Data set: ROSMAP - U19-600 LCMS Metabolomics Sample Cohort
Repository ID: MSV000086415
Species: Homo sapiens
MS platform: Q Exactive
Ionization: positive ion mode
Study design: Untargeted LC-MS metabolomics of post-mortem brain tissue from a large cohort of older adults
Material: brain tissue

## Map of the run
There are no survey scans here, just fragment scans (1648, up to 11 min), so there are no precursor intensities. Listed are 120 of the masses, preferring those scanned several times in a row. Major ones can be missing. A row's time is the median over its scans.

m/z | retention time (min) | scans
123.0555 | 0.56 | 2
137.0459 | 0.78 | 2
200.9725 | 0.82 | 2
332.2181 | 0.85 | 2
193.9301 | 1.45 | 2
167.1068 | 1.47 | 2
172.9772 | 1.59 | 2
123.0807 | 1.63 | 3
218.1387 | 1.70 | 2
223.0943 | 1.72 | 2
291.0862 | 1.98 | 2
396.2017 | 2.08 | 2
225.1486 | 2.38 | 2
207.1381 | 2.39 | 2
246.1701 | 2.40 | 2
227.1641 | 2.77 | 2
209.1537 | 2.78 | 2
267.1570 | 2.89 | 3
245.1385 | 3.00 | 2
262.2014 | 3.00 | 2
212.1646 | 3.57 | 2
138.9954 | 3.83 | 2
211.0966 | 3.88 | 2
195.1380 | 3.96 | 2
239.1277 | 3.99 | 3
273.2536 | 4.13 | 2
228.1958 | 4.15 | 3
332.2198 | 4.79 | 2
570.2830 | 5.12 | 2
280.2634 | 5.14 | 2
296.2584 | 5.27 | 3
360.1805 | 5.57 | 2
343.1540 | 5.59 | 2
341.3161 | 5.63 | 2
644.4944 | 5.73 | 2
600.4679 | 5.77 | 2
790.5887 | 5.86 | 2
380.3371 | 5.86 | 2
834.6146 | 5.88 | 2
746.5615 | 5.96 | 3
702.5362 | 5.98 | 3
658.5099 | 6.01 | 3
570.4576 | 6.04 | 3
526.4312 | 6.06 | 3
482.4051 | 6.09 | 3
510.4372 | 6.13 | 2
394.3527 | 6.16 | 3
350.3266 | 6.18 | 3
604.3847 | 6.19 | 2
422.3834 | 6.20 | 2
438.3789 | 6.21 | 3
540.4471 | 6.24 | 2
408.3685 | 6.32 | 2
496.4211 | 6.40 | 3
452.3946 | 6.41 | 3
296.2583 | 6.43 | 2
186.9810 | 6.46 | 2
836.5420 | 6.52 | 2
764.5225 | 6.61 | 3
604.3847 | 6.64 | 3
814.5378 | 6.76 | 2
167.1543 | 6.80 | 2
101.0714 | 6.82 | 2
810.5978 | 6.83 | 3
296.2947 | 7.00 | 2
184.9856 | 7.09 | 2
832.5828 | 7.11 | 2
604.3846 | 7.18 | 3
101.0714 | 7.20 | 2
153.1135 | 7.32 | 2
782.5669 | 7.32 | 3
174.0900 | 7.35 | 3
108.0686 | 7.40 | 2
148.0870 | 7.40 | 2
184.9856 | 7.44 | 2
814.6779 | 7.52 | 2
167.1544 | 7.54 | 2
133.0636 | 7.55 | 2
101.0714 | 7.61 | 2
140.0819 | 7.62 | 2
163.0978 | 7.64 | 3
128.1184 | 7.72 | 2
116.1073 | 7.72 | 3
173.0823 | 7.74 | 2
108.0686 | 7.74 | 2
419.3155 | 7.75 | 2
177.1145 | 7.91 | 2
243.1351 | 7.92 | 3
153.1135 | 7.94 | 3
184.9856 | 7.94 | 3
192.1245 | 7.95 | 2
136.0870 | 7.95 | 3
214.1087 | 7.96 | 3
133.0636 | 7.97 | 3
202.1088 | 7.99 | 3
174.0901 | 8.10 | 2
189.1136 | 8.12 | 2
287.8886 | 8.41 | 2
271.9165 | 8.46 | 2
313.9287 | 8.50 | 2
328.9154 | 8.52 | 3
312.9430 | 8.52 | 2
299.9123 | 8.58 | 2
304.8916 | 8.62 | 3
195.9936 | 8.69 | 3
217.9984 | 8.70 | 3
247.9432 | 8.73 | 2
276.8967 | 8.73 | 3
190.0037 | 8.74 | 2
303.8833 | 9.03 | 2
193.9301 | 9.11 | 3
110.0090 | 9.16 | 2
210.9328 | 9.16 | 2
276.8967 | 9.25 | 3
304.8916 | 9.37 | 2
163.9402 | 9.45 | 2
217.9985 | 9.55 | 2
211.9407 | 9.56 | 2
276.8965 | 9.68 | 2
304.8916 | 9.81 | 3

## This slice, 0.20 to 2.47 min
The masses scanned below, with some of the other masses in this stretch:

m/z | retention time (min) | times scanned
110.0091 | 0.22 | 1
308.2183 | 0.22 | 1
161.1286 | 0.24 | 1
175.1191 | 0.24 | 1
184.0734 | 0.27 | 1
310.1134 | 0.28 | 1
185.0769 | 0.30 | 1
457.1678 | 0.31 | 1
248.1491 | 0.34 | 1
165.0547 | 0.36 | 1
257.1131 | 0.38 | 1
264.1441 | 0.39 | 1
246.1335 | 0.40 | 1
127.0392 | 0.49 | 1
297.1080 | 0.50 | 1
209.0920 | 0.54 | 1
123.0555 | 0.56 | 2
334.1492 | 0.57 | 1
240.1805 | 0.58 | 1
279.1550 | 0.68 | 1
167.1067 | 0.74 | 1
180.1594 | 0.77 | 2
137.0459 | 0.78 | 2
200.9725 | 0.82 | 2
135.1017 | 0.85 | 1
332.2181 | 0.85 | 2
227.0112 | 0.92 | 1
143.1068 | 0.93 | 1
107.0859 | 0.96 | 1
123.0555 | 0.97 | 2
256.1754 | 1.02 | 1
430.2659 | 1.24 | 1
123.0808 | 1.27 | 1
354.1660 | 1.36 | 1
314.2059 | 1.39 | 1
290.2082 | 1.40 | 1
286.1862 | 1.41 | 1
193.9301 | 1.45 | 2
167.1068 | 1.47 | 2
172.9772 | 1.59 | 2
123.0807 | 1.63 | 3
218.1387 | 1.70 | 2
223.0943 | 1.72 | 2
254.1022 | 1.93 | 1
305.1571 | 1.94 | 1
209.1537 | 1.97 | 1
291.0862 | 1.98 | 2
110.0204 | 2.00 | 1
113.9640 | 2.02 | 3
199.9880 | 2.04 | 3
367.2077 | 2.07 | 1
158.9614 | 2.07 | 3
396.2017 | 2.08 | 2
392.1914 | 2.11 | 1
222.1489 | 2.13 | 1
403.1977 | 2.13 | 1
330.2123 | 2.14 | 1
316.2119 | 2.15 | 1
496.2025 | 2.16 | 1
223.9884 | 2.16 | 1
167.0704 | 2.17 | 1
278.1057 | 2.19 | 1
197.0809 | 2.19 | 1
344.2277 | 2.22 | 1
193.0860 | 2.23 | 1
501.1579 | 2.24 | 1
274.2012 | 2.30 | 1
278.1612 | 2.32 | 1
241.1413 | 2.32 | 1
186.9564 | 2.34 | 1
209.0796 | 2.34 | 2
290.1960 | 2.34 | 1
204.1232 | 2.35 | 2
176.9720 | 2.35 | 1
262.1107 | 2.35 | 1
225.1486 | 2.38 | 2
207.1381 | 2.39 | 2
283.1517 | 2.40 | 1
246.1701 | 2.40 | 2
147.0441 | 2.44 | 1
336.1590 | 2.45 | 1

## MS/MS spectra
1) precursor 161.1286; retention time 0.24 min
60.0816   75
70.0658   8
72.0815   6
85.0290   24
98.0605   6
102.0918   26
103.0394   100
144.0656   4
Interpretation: Tentative composition C7H17N2O2+. Confidence 0.59.
Peak assignments: 60.0816 = C3H10N+ | 70.0658 = C4H8N+ loss of C3H9NO2 | 72.0815 = C4H10N+ loss of C3H7NO2 | 85.0290 = C4H5O2+ | 98.0605 = C5H8NO+ | 102.0918 = C5H12NO+ loss of C2H5NO

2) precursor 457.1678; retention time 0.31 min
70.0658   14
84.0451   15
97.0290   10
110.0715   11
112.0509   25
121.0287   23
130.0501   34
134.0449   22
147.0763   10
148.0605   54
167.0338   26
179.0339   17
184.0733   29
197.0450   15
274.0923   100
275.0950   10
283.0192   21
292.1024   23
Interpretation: Low-mass fragments fit 148.0605 C5H10NO4+, 147.0763 C5H11N2O3+, 130.0501 C5H8NO3+, 112.0509 C4H6N3O+, 110.0715 C5H8N3+, 97.0290 C5H5O2+, 84.0451 C4H6NO+, 70.0658 C4H8N+. Ranked ion formulas (unconfirmed): C17H25N6O9+ 0.22. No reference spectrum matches.

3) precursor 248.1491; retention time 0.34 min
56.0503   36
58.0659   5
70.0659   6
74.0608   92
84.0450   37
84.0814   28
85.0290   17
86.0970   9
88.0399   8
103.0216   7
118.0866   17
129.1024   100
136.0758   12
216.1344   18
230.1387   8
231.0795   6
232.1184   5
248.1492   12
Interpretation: Tentative composition C11H22NO5+. Confidence 0.54.
Peak assignments: 56.0503 = C3H6N+ | 58.0659 = C3H8N+ | 70.0659 = C4H8N+ | 74.0608 = C3H8NO+ | 84.0450 = C4H6NO+ | 84.0814 = C5H10N+ | 85.0290 = C4H5O2+ | 86.0970 = C5H12N+ | 88.0399 = C3H6NO2+ | 118.0866 = C5H12NO2+ | 136.0758 = C8H10NO+ | 230.1387 = C11H20NO4+ loss of H2O | 232.1184 = C10H18NO5+ loss of CH4 | 248.1492 = precursor
Candidates for C11H21NO5 [M+H]+, with the chance of each: CC(O)C(NC(=O)CCCCCCO)C(=O)O (in silico) 10% | something else 90%

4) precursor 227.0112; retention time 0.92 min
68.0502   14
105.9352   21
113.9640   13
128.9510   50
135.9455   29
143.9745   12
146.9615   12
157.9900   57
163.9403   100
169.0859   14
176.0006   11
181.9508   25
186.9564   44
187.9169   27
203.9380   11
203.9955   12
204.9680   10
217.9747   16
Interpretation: Reads as inorganic or metal-containing ion. Confidence 0.80.

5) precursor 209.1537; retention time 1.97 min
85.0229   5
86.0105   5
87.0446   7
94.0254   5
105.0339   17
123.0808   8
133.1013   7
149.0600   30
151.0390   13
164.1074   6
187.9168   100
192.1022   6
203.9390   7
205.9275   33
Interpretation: The ion is C13H21O2+. A better scan would help confirm this. Much of the strong signal is not assigned to this ion.

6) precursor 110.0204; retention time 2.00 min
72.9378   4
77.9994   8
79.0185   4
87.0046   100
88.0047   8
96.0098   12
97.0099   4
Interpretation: Reads as inorganic or metal-containing ion. Confidence 0.92.

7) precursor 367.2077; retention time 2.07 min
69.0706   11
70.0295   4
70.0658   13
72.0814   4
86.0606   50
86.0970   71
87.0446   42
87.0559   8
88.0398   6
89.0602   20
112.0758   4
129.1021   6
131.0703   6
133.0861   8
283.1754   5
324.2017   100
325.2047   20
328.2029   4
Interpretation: Precursor loses HNCO to 324.2017. Low-mass fragments fit 133.0861 C6H13O3+, 131.0703 C6H11O3+, 129.1021 C6H13N2O+, 89.0602 C4H9O2+, 88.0398 C3H6NO2+, 87.0559 C3H7N2O+, 87.0446 C4H7O2+, 86.0970 C5H12N+, 86.0606 C4H8NO+. Commonly read as 89.0602 (polyethylene glycol unit), 86.0970 (leucine or isoleucine immonium), though other structures fit. Ranked ion formulas (unconfirmed): C15H31N2O8+ 0.28. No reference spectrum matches.

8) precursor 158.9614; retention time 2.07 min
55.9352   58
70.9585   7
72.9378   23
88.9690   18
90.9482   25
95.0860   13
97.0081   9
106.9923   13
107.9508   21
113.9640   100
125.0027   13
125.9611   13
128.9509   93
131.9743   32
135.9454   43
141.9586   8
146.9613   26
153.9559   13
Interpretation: Reads as salt cluster ion. Confidence 0.80.

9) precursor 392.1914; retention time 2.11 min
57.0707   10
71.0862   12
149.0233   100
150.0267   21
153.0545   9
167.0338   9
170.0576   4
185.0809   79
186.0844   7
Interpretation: Tentative composition C17H30NO9+. Confidence 0.60.
Peak assignments: 57.0707 = C4H9+ | 71.0862 = C5H11+ | 149.0233 = C8H5O3+ | 153.0545 = C8H9O3+ | 167.0338 = C8H7O4+ | 185.0809 = C9H13O4+

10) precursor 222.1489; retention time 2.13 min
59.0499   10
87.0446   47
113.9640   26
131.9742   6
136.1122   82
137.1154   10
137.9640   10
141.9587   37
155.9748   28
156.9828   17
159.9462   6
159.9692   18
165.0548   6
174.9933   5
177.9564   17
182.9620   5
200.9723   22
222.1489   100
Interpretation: Tentative composition C13H20NO2+.

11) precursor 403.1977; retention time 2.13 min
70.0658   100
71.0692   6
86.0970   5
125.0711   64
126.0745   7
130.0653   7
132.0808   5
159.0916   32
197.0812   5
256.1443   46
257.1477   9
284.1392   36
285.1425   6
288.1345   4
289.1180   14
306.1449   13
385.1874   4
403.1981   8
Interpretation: Likely CC(O)C(NC(=O)C(Cc1c[nH]c2ccccc12)NC(=O)C1CCCN1)C(=O)O or a close isomer (C20H26N4O5, [M+H]+). Confidence 0.75. Likely class: Carboxylic acids and derivatives.
Peak assignments: 70.0658 = C4H8N+ | 86.0970 = C5H12N+ | 125.0711 = C6H9N2O+ | 130.0653 = C9H8N+ | 132.0808 = C9H10N+ | 159.0916 = C10H11N2+ | 197.0812 = C10H13O4+ | 256.1443 = C15H18N3O+ | 284.1392 = C16H18N3O2+ | 288.1345 = C15H18N3O3+ | 306.1449 = C15H20N3O4+ loss of C5H7NO | 385.1874 = C20H25N4O4+ loss of H2O | 403.1981 = precursor

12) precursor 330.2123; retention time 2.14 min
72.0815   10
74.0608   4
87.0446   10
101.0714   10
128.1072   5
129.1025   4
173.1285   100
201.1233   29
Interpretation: Tentative composition C14H28N5O4+. The call may need more than this one scan. Confidence 0.55.
Peak assignments: 72.0815 = C4H10N+ | 74.0608 = C3H8NO+ | 87.0446 = C4H7O2+ | 101.0714 = C4H9N2O+ | 128.1072 = C7H14NO+ | 129.1025 = C6H13N2O+ | 173.1285 = C8H17N2O2+ | 201.1233 = C9H17N2O3+

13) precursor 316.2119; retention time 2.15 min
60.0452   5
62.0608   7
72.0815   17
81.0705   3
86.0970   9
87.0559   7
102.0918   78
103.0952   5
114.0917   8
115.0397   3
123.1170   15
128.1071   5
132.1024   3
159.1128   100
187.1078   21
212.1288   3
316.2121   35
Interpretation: Tentative composition C16H30NO5+. A better scan would help confirm this.

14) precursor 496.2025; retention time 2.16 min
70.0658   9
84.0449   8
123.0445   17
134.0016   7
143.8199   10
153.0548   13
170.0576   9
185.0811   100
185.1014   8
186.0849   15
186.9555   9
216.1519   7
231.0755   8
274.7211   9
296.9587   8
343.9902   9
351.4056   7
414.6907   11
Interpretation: [M+NH4]+ of C20H30O13; a weak lead is COc1cc(OC2OC(COC3OCC(O)C(O)C3O)C(O)C(O)C2O)cc(OC)c1OC or something close to it. Confidence 0.51.
Peak assignments: 123.0445 = C7H7O2+ | 153.0548 = C8H9O3+ | 185.0811 = C9H13O4+

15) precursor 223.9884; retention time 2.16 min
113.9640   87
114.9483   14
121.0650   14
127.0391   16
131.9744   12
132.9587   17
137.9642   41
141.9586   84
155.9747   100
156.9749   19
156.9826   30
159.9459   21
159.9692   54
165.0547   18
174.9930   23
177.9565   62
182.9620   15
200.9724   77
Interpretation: Reads as inorganic or metal-containing ion. Confidence 0.80.

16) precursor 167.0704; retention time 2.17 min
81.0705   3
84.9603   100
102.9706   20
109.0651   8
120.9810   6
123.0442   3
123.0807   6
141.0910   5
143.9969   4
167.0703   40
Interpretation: The ion is C9H11O3+. Much of the strong signal is not assigned to this ion.

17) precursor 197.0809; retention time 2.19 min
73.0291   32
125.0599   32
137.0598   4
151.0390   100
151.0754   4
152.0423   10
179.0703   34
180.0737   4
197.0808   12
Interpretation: Tentatively beta-Hydroxypropiovanillone, COc1cc(C(=O)CCO)ccc1O (C10H12O4, [M+H]+). Confidence 0.57. Likely class: Organooxygen compounds.
Peak assignments: 73.0291 = C3H5O2+ | 125.0599 = C7H9O2+ loss of C3H4O2 | 151.0390 = C8H7O3+ loss of C2H6O | 179.0703 = C10H11O3+ loss of H2O | 197.0808 = precursor
Candidates for C10H12O4 [M+H]+, with the chance of each: beta-Hydroxypropiovanillone, COc1cc(C(=O)CCO)ccc1O 57% | 3-hydroxy-1-(3-hydroxy-4-methoxyphenyl)propan-1-one, COc1ccc(C(=O)CCO)cc1O 3% | something else 40%

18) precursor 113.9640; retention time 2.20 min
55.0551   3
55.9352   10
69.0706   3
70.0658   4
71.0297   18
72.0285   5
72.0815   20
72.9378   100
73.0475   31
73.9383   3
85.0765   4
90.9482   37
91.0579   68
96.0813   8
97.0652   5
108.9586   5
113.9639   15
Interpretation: Likely iron adduct ion: FeC2H4NO+. Confidence 0.97.

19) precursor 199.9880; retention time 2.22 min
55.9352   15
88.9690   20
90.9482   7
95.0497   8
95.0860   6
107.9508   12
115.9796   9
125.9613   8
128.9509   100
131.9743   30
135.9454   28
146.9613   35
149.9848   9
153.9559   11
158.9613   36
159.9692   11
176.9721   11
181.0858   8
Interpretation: Reads as inorganic or metal-containing ion. Confidence 0.80.

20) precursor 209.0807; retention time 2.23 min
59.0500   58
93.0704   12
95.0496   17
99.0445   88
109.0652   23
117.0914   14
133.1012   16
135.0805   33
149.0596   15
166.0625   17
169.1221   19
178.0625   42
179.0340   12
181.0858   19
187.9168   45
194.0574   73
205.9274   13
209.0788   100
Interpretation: Precursor loses CO to 181.0858, C2H4O2 to 149.0596, C2H2O3 to 135.0805. Low-mass fragments fit 135.0805 C9H11O+, 133.1012 C10H13+, 117.0914 C6H13O2+, 109.0652 C7H9O+, 99.0445 C5H7O2+, 95.0496 C6H7O+, 93.0704 C7H9+. No formula scored well. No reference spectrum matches.

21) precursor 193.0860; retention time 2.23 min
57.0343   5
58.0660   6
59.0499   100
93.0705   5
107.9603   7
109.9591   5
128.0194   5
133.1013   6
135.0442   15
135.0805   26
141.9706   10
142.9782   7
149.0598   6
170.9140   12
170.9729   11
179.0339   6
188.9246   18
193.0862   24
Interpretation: The ion is C11H13O3+. A better scan would help confirm this. Confidence 0.96.
Peak assignments: 57.0343 = C3H5O+ | 59.0499 = C3H7O+ | 93.0705 = C7H9+ | 135.0442 = C8H7O2+ loss of C3H6O | 135.0805 = C9H11O+ loss of C2H2O2 | 149.0598 = C9H9O2+ loss of C2H4O | 193.0862 = precursor
Candidates for C11H12O3 [M+H]+, with the chance of each: COc1cccc2c1OC2(C)C(C)=O 4% | 3-methoxy-1a,6b-dimethyloxireno[2,3-b][1]benzofuran, COc1cccc2c1OC1(C)OC21C 3% | 4,5-dimethoxy-2,3-dihydroinden-1-one, COc1ccc2c(c1OC)CCC2=O 3% | something else 90%

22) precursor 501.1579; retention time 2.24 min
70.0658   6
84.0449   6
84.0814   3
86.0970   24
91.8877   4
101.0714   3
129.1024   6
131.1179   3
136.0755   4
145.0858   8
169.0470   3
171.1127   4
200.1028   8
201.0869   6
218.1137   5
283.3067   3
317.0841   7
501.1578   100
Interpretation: Comes out with scan 14, and together they fit one molecule, C20H30O13, as [M+NH4]+ there and [M+Na]+ here. From this scan alone: Low-mass fragments fit 145.0858 C7H13O3+, 131.1179 C6H15N2O+, 129.1024 C6H13N2O+, 101.0714 C4H9N2O+, 86.0970 C5H12N+, 84.0814 C5H10N+, 84.0449 C4H6NO+, 70.0658 C4H8N+. Commonly read as 86.0970 (leucine or isoleucine immonium), 84.0449 (glutamate or glutamine fragment), 70.0658 (proline immonium), though other structures fit. No formula scored well. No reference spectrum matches.

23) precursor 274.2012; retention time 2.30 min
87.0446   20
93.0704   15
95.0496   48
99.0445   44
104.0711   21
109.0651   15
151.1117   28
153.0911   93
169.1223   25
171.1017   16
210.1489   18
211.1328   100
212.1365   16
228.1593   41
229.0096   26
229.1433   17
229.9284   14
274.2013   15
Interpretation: Tentative composition C14H28NO4+. Confidence 0.72.
Peak assignments: 87.0446 = C4H7O2+ | 93.0704 = C7H9+ | 95.0496 = C6H7O+ | 99.0445 = C5H7O2+ | 109.0651 = C7H9O+ | 169.1223 = C10H17O2+ | 171.1017 = C9H15O3+ | 210.1489 = C12H20NO2+ | 211.1328 = C12H19O3+ | 228.1593 = C12H22NO3+ loss of C2H6O | 229.1433 = C12H21O4+ loss of C2H7N | 274.2013 = precursor

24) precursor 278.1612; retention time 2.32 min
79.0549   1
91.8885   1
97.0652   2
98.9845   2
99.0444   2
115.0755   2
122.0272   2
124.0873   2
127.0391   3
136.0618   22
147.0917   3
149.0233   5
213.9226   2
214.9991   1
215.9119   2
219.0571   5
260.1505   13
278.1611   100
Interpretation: Precursor loses H2O to 260.1505. Ranked ion formulas (unconfirmed): C13H20N5O2+ 0.86. The first would be C13H19N5O2 as [M+H]+. Assuming C13H20N5O2+: peaks explained: 260.1505 C13H18N5O+, 147.0917 C9H11N2+, 136.0618 C5H6N5+, 124.0873 C6H10N3+, 115.0755 C6H11O2+, 99.0444 C5H7O2+, 97.0652 C6H9O+, 79.0549 C6H7+. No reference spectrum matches.

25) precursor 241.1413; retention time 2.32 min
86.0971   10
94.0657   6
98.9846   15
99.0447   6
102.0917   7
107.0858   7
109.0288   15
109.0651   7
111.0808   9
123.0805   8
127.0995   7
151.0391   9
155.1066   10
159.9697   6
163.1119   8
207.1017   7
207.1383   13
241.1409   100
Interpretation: Low-mass fragments fit 102.0917 C5H12NO+, 94.0657 C6H8N+, 86.0971 C5H12N+. No formula scored well. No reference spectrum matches.

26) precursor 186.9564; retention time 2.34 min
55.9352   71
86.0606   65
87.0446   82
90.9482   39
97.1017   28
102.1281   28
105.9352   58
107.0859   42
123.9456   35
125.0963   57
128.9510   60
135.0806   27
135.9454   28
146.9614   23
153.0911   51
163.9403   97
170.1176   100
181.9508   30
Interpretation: Reads as inorganic or metal-containing ion. Confidence 0.80.

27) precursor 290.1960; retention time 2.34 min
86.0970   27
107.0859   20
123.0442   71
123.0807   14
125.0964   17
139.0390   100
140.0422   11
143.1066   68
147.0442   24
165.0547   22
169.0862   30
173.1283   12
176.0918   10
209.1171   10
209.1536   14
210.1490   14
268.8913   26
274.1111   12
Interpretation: Tentative composition C14H28NO5+. A better scan would help confirm this. Confidence 0.75.
Peak assignments: 86.0970 = C5H12N+ | 107.0859 = C8H11+ | 123.0442 = C7H7O2+ | 123.0807 = C8H11O+ | 125.0964 = C8H13O+ | 139.0390 = C7H7O3+ | 143.1066 = C8H15O2+ | 147.0442 = C9H7O2+ | 176.0918 = C7H14NO4+ | 209.1171 = C12H17O3+ | 209.1536 = C13H21O2+ | 210.1490 = C12H20NO2+

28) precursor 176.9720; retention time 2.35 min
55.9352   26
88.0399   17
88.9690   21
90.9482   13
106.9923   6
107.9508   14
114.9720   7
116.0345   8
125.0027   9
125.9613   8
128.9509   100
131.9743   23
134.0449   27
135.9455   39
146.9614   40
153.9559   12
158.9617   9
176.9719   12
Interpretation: Reads as inorganic or metal-containing ion. Confidence 0.80.

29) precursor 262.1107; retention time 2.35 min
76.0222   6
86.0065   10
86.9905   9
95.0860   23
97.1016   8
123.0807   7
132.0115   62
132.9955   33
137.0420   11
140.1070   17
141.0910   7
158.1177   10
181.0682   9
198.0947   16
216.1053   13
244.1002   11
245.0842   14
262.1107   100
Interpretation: Likely formula C11H19NO4S ([M+H]+, ion C11H20NO4S+). Confidence 0.93. Likely class: Carboxylic acids and derivatives.
Peak assignments: 76.0222 = C2H6NS+ | 86.0065 = C3H4NS+ | 86.9905 = C3H3OS+ | 95.0860 = C7H11+ | 97.1016 = C7H13+ | 123.0807 = C8H11O+ | 132.0115 = C4H6NO2S+ | 132.9955 = C4H5O3S+ | 137.0420 = C8H9S+ | 140.1070 = C8H14NO+ | 141.0910 = C8H13O2+ | 158.1177 = C8H16NO2+ | 181.0682 = C10H13OS+ | 198.0947 = C10H16NOS+ loss of CH2O2 + H2O | 216.1053 = C10H18NO2S+ loss of CH2O2 | 244.1002 = C11H18NO3S+ loss of H2O | 245.0842 = C11H17O4S+ loss of NH3 | 262.1107 = precursor
Candidates for C11H19NO4S [M+H]+, with the chance of each: O=C(O)CCCCCCC1NC(C(=O)O)CS1 (in silico) 18% | something else 82%

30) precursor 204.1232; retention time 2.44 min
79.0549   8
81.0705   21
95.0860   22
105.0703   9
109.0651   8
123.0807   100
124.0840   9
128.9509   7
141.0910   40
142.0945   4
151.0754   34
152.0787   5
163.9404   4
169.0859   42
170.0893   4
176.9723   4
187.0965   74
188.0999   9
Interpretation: The ion is C9H18NO4+. Confidence 1.00.
Peak assignments: 79.0549 = C6H7+ | 81.0705 = C6H9+ | 95.0860 = C7H11+ | 105.0703 = C8H9+ | 109.0651 = C7H9O+ | 123.0807 = C8H11O+ | 141.0910 = C8H13O2+ loss of CH5NO2 | 151.0754 = C9H11O2+ loss of 2 H2O + NH3 | 169.0859 = C9H13O3+ loss of H2O + NH3 | 187.0965 = C9H15O4+ loss of NH3

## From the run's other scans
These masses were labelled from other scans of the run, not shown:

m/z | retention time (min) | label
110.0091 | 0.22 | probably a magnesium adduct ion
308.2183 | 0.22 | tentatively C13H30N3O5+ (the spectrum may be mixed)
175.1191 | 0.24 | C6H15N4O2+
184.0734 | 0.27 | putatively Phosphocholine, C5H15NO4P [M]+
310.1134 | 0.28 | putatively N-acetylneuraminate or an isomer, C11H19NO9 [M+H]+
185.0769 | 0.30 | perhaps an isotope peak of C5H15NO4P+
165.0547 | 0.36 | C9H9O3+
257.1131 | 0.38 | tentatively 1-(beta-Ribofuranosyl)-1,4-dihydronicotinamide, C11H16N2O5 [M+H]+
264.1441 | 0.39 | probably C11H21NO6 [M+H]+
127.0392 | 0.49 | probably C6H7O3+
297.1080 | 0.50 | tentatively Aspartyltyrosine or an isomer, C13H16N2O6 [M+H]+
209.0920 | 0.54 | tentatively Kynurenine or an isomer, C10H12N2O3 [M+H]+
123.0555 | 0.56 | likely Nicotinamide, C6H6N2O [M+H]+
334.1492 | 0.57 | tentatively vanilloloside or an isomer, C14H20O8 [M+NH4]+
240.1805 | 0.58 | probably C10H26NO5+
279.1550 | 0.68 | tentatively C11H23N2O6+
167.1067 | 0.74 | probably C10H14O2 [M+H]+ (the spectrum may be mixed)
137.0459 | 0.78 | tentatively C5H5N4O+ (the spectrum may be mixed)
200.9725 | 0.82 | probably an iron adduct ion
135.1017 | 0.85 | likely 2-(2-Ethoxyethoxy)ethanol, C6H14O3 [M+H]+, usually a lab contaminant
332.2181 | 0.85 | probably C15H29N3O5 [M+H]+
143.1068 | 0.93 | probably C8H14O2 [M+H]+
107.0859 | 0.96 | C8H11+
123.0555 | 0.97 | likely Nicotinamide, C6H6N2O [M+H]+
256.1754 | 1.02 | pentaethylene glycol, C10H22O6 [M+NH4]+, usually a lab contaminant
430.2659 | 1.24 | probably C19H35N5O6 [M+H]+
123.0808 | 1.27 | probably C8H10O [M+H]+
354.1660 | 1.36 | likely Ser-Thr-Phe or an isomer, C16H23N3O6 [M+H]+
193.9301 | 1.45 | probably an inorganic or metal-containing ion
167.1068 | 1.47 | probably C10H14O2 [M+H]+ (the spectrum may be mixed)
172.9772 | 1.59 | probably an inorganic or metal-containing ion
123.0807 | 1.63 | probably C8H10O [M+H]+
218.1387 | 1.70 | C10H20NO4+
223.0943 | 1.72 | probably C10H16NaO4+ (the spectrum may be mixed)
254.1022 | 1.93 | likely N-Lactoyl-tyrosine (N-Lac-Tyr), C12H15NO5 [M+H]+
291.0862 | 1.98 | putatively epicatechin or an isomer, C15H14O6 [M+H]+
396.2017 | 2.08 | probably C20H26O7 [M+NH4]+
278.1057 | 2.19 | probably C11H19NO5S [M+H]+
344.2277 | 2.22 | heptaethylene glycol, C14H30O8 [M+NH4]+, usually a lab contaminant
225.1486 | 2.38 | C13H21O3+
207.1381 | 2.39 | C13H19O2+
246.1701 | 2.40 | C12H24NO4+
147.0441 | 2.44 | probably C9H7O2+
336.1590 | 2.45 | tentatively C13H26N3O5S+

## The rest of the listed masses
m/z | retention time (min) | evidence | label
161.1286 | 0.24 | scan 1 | tentatively C7H17N2O2+
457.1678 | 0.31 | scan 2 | unknown
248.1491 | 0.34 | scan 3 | tentatively C11H22NO5+
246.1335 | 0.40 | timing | probably [M+H-H2O]+ of the molecule that gives 264.1441 (C11H21NO6)
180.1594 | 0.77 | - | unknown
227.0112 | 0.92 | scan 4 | probably an inorganic or metal-containing ion
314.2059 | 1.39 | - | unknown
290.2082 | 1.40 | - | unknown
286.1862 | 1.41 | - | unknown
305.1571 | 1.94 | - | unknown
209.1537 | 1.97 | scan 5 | probably C13H21O2+ (the spectrum may be mixed)
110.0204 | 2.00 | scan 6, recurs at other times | probably an inorganic or metal-containing ion (perhaps background, or a peak's tail)
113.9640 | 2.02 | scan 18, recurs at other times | probably an iron adduct ion (perhaps background, or a peak's tail)
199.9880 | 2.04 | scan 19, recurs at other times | probably an inorganic or metal-containing ion (perhaps background, or a peak's tail)
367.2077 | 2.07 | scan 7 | unknown
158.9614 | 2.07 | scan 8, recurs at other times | probably a salt cluster ion (perhaps background, or a peak's tail)
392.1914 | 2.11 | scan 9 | tentatively C17H30NO9+
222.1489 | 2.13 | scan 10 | tentatively C13H20NO2+
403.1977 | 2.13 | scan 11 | likely CC(O)C(NC(=O)C(Cc1c[nH]c2ccccc12)NC(=O)C1CCCN1)C(=O)O or an isomer, C20H26N4O5 [M+H]+
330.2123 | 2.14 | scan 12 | tentatively C14H28N5O4+
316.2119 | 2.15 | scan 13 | tentatively C16H30NO5+
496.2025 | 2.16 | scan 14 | tentatively COc1cc(OC2OC(COC3OCC(O)C(O)C3O)C(O)C(O)C2O)cc(OC)c1OC or an isomer, C20H30O13 [M+NH4]+
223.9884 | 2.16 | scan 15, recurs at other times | probably an inorganic or metal-containing ion (perhaps background, or a peak's tail)
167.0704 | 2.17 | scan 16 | probably C9H11O3+ (the spectrum may be mixed)
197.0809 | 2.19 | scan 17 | tentatively beta-Hydroxypropiovanillone, C10H12O4 [M+H]+
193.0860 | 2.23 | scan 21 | probably C11H13O3+
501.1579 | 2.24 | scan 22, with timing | probably [M+Na]+ of the molecule that gives 496.2025 (C20H30O13)
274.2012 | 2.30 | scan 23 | tentatively C14H28NO4+
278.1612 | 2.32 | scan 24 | unknown
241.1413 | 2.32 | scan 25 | unknown
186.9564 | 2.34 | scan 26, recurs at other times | probably an inorganic or metal-containing ion (perhaps background, or a peak's tail)
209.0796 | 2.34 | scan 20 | unknown
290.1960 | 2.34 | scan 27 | tentatively C14H28NO5+
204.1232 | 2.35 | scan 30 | C9H18NO4+
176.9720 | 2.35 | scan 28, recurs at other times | probably an inorganic or metal-containing ion (perhaps background, or a peak's tail)
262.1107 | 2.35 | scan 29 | probably C11H19NO4S [M+H]+
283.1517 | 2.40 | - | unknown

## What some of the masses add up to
- At 0.39 min, 2 masses probably come from one molecule, C11H21NO6: 264.1441 [M+H]+ and 246.1335 [M+H-H2O]+.
- At 2.16 min, 2 masses probably come from one molecule, tentatively COc1cc(OC2OC(COC3OCC(O)C(O)C3O)C(O)C(O)C2O)cc(OC)c1OC or an isomer (C20H30O13): 496.2025 [M+NH4]+ and 501.1579 [M+Na]+.